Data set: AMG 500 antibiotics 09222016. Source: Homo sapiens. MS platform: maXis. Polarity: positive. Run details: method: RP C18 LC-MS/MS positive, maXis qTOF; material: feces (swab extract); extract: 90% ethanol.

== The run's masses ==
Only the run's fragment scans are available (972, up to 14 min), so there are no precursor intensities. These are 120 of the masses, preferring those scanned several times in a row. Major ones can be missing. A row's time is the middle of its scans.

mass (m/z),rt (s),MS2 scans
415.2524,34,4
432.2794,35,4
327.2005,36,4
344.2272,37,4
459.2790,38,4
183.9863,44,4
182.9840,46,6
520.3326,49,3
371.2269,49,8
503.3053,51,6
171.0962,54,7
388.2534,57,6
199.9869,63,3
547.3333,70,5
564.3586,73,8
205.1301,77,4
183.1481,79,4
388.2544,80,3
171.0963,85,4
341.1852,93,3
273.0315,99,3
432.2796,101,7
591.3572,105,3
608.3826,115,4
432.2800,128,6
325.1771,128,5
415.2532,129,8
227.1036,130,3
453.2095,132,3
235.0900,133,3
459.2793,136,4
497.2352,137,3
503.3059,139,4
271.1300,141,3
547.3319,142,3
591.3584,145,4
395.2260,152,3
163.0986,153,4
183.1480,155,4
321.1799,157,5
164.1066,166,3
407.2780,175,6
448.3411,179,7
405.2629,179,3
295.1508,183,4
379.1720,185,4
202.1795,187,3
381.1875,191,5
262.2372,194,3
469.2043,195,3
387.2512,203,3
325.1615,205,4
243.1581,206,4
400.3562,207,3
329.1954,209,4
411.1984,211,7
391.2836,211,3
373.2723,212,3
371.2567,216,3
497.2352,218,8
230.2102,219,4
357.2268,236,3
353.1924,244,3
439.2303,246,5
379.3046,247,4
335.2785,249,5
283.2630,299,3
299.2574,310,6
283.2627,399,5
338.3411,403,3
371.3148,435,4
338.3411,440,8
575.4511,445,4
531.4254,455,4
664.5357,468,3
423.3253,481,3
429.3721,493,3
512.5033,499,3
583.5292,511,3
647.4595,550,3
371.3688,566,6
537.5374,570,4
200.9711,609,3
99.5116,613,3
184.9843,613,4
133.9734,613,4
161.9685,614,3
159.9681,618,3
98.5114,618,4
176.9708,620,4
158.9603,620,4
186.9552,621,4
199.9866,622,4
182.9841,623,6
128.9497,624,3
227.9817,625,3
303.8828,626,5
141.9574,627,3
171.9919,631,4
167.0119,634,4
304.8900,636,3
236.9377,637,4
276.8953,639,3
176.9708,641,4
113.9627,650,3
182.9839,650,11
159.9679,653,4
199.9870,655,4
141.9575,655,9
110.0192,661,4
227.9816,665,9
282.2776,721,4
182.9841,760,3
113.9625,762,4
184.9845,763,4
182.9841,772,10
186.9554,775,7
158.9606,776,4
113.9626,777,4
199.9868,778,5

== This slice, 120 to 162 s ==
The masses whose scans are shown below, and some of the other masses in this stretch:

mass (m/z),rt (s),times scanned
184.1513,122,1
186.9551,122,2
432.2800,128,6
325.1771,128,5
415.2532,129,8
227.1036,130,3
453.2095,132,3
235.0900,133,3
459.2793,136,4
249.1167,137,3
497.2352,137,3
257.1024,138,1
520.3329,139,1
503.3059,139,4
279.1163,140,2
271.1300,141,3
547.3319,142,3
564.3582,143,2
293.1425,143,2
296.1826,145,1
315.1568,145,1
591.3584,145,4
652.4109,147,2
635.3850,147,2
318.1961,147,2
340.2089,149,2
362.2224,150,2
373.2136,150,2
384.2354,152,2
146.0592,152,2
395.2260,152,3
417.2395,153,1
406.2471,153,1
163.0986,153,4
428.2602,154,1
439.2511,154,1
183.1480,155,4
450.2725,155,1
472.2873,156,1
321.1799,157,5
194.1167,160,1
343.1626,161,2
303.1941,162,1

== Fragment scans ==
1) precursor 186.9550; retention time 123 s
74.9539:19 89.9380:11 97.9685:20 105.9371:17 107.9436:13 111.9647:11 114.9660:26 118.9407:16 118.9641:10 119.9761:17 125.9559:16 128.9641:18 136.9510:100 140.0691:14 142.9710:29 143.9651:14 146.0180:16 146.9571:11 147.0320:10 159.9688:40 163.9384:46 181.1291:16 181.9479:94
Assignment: Likely inorganic or metal-containing ion. This scan alone may not settle the call.

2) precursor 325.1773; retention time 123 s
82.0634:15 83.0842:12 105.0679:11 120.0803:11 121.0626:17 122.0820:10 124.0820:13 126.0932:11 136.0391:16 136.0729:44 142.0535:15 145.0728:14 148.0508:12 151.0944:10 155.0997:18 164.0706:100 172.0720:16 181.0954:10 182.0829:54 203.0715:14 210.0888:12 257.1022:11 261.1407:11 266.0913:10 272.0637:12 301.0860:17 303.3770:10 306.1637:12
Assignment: Best ion formula, uncertain: C16H25N2O5+. The call may need more than this one scan.

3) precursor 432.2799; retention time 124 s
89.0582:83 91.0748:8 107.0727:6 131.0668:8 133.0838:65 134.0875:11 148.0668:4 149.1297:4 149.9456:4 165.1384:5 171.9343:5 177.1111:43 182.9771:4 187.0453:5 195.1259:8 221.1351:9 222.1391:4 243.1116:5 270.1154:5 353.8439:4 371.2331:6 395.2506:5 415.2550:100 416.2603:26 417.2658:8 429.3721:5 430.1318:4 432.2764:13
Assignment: Best ion formula, uncertain: C18H42NO10+. This scan alone may not settle the call.
Peaks:
  432.2764 C18H42NO10+ precursor
  221.1351 C10H21O5+
  177.1111 C8H17O4+
  133.0838 C6H13O3+
  91.0748 C4H11O2+
  89.0582 C4H9O2+

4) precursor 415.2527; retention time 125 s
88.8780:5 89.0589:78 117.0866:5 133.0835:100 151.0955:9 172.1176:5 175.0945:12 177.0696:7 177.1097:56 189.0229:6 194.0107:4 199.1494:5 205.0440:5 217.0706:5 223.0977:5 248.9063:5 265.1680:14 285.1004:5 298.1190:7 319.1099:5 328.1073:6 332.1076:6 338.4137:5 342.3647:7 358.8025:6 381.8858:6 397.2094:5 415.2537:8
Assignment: Best ion formula, uncertain: C18H39O10+.
Peaks:
  415.2537 C18H39O10+ precursor
  177.1097 C8H17O4+
  177.0696 C14H9+
  175.0945 C8H15O4+
  151.0955 C6H15O4+
  89.0589 C4H9O2+

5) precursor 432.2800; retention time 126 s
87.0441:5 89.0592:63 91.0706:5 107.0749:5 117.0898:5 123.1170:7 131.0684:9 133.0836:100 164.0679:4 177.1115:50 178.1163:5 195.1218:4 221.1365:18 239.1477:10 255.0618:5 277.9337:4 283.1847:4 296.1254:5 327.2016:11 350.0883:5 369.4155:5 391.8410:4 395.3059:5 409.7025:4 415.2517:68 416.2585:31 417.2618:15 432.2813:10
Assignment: Ion formula C18H42NO10+; adduct and structure open. Likely class: Organooxygen compounds.
Peaks:
  432.2813 C18H42NO10+ precursor
  415.2517 C18H39O10+
  327.2016 C17H29NO5+•
  239.1477 C10H23O6+
  221.1365 C10H21O5+
  195.1218 C8H19O5+
  177.1115 C8H17O4+
  131.0684 C6H11O3+
  117.0898 C6H13O2+
  89.0592 C4H9O2+
  87.0441 C4H7O2+

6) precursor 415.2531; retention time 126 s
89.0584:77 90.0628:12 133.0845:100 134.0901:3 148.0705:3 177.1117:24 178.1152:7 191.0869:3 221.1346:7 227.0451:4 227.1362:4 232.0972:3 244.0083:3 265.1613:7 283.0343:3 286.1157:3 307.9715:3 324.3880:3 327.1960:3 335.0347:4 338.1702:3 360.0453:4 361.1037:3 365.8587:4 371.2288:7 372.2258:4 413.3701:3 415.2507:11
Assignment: [M+H]+ of C18H38O10, probably Nonaethylene glycol, OCCOCCOCCOCCOCCOCCOCCOCCOCCO. Likely class: Organooxygen compounds. This scan alone may not settle the call.
Ranked candidates for C18H38O10 [M+H]+:
  Nonaethylene glycol, OCCOCCOCCOCCOCCOCCOCCOCCOCCO, p=0.90
  not listed, p=0.10
Peaks:
  415.2507 C18H39O10+ precursor
  265.1613 C12H25O6+ (*CCOCCOCCOCCOCCOCCO)
  177.1117 C8H17O4+ (*CCOCCOCCOCCO)
  133.0845 C6H13O3+ (*CCOCCOCCO)
  89.0584 C4H9O2+ (*CCOCCO)

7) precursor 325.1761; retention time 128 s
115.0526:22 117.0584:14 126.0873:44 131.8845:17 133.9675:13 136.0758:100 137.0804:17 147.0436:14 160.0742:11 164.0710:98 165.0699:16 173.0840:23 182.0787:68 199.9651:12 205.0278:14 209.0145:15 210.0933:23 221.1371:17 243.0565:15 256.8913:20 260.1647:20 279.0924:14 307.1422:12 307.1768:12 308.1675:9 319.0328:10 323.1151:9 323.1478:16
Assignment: Best ion formula, uncertain: C16H25N2O5+. This ion alone may not settle the call.

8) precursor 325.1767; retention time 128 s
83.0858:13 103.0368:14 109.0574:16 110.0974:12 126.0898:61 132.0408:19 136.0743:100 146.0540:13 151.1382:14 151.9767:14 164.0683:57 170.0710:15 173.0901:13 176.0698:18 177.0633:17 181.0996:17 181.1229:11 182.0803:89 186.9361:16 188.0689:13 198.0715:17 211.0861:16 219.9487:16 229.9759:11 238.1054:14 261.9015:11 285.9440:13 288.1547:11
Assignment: Small ions: 83.0858 C6H11+. No confident formula. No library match.

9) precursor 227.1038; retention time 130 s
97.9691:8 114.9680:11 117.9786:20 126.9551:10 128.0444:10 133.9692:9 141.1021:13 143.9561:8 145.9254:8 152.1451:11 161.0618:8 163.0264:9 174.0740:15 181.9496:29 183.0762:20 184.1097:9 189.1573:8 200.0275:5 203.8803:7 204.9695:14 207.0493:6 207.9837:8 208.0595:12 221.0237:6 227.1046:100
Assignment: Mass differences fit C3H2O3 to 141.1021. Small ions: 141.1021 C7H13N2O+. No confident formula. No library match.

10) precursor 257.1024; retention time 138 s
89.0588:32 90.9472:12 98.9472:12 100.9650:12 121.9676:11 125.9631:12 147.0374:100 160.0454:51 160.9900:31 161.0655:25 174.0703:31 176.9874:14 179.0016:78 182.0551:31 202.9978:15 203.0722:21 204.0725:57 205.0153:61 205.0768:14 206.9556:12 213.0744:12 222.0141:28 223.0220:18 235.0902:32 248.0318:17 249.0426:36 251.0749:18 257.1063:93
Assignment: Small ions: 89.0588 C4H9O2+. No confident formula. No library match.

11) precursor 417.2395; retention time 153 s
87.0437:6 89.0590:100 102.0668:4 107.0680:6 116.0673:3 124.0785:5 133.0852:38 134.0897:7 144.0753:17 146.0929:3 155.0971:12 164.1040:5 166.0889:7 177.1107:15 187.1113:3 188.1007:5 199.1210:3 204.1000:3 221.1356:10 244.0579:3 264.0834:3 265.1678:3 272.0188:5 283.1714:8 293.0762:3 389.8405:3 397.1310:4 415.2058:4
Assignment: Probably not a sample metabolite as such: magnesium adduct ion, MgC13H37N4O9+.

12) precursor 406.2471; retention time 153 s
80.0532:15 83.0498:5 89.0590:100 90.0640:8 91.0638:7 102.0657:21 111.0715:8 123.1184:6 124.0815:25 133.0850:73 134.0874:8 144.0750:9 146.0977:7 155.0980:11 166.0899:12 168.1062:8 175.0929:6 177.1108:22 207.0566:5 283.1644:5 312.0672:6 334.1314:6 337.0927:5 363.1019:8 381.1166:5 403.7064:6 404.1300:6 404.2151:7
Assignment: Small ions: 144.0750 C5H10N3O2+, 89.0590 C4H9O2+. No confident formula. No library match.

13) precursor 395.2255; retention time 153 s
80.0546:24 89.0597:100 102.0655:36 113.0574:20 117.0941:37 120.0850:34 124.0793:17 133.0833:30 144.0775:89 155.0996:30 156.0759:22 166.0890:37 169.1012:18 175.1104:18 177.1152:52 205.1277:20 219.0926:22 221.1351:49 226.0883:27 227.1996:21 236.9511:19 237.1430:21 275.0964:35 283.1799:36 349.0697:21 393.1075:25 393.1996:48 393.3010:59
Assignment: Small ions: 89.0597 C4H9O2+. No confident formula. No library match.

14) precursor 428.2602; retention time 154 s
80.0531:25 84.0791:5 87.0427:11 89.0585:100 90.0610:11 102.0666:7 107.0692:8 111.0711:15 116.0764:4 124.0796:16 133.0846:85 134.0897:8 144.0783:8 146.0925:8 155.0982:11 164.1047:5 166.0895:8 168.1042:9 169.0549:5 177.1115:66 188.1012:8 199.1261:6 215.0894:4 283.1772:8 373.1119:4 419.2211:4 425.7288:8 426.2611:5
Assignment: Small ions: 107.0692 C4H11O3+, 89.0585 C4H9O2+, 87.0427 C4H7O2+. No confident formula. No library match.

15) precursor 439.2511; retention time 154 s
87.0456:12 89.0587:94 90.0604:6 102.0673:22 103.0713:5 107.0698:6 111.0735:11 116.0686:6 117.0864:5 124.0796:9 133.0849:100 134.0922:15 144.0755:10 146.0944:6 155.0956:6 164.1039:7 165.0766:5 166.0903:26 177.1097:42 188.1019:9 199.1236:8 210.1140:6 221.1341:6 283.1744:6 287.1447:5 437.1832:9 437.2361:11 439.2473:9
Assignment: Small ions: 116.0686 C5H10NO2+, 107.0698 C4H11O3+, 89.0587 C4H9O2+. No confident formula. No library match.

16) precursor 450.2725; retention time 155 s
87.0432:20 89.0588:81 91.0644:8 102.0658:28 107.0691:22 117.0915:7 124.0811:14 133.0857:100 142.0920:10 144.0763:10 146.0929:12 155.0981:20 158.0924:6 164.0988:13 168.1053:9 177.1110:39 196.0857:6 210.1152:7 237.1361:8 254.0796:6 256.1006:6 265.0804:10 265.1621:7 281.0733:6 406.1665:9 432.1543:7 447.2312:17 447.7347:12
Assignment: Small ions: 133.0857 C6H13O3+, 107.0691 C4H11O3+, 89.0588 C4H9O2+, 87.0432 C4H7O2+. No confident formula. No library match.

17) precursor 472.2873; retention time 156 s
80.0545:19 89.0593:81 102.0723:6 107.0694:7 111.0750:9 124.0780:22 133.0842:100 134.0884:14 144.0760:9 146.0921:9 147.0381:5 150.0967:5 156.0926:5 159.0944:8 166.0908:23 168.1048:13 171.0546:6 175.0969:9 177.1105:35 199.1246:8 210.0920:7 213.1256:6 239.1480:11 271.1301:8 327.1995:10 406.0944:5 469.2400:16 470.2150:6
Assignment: Small ions: 107.0694 C4H11O3+, 89.0593 C4H9O2+. No confident formula. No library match.

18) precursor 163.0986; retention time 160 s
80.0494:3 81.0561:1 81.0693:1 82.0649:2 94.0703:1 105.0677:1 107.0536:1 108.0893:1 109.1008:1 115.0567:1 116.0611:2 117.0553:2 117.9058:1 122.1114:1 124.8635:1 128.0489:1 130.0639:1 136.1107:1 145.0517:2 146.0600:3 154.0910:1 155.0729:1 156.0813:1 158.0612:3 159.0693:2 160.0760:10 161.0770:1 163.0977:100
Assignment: Mass differences fit C2H6O to 117.0553. Small ions: 109.1008 C8H13+, 82.0649 C5H8N+, 80.0494 C5H6N+. No confident formula. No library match.

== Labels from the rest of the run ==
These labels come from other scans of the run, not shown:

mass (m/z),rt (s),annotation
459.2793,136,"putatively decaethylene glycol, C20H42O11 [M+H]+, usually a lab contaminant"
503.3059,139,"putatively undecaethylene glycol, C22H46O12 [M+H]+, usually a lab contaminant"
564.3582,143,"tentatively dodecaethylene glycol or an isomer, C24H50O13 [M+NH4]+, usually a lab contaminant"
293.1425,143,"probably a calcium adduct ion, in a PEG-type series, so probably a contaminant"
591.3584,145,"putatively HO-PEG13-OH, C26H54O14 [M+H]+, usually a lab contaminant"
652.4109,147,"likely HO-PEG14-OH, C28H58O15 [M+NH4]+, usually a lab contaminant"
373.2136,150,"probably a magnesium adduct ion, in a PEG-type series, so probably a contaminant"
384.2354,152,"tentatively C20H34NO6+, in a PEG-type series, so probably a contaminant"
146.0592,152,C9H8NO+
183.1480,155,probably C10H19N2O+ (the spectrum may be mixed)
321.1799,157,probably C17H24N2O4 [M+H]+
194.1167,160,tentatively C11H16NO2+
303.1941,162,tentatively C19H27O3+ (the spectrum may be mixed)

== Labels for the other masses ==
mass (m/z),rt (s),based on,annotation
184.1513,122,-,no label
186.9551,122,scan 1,probably an inorganic or metal-containing ion
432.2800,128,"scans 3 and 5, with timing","probably [M+NH4]+ of the molecule that gives 415.2532 (likely Nonaethylene glycol), usually a lab contaminant"
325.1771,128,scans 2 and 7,tentatively C16H25N2O5+
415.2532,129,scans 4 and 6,"likely Nonaethylene glycol, C18H38O10 [M+H]+, usually a lab contaminant"
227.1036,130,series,"probably an ethoxylated polymer, in a series with steps of C2H4O"
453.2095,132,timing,"probably [M+K]+ of the molecule that gives 415.2532 (likely Nonaethylene glycol), usually a lab contaminant"
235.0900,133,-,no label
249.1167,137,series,"probably an ethoxylated polymer, in a series with steps of C2H4O"
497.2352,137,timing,"probably [M+K]+ of the molecule that gives 459.2793 (putatively decaethylene glycol), usually a lab contaminant"
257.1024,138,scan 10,no label
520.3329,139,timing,"probably [M+NH4]+ of the molecule that gives 503.3059 (putatively undecaethylene glycol), usually a lab contaminant"
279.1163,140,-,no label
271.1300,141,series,"probably an ethoxylated polymer, in a series with steps of C2H4O"
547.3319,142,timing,"probably [M+H]+ of the molecule that gives 564.3582 (tentatively dodecaethylene glycol or an isomer), usually a lab contaminant"
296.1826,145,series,"probably an ethoxylated polymer, in a series with steps of C2H4O"
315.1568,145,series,"probably an ethoxylated polymer, in a series with steps of C2H4O"
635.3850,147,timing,"probably [M+H]+ of the molecule that gives 652.4109 (likely HO-PEG14-OH), usually a lab contaminant"
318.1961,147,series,"probably an ethoxylated polymer, in a series with steps of C2H4O"
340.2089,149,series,"probably an ethoxylated polymer, in a series with steps of C2H4O"
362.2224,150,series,"probably an ethoxylated polymer, in a series with steps of C2H4O"
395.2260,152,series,"probably an ethoxylated polymer, in a series with steps of C2H4O"
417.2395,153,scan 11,"probably a magnesium adduct ion, in a PEG-type series, so probably a contaminant"
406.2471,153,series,"probably an ethoxylated polymer, in a series with steps of C2H4O"
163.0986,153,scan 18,no label
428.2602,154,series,"probably an ethoxylated polymer, in a series with steps of C2H4O"
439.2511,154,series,"probably an ethoxylated polymer, in a series with steps of C2H4O"
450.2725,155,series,"probably an ethoxylated polymer, in a series with steps of C2H4O"
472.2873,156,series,"probably an ethoxylated polymer, in a series with steps of C2H4O"
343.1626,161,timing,probably [M+Na]+ of the molecule that gives 321.1799 (C17H24N2O4)

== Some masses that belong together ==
- At 129 s, 3 masses probably come from one molecule, likely Nonaethylene glycol (C18H38O10), usually a lab contaminant: 415.2532 [M+H]+, 432.2800 [M+NH4]+ and 453.2095 [M+K]+.
- At 136 s, 2 masses probably come from one molecule, putatively decaethylene glycol (C20H42O11), usually a lab contaminant: 459.2793 [M+H]+ and 497.2352 [M+K]+.
- At 139 s, 2 masses probably come from one molecule, putatively undecaethylene glycol (C22H46O12), usually a lab contaminant: 503.3059 [M+H]+ and 520.3329 [M+NH4]+.
- At 143 s, 2 masses probably come from one molecule, tentatively dodecaethylene glycol or an isomer (C24H50O13), usually a lab contaminant: 564.3582 [M+NH4]+ and 547.3319 [M+H]+.
- At 147 s, 2 masses probably come from one molecule, likely HO-PEG14-OH (C28H58O15), usually a lab contaminant: 652.4109 [M+NH4]+ and 635.3850 [M+H]+.
- At 157 s, 2 masses probably come from one molecule, C17H24N2O4: 321.1799 [M+H]+ and 343.1626 [M+Na]+.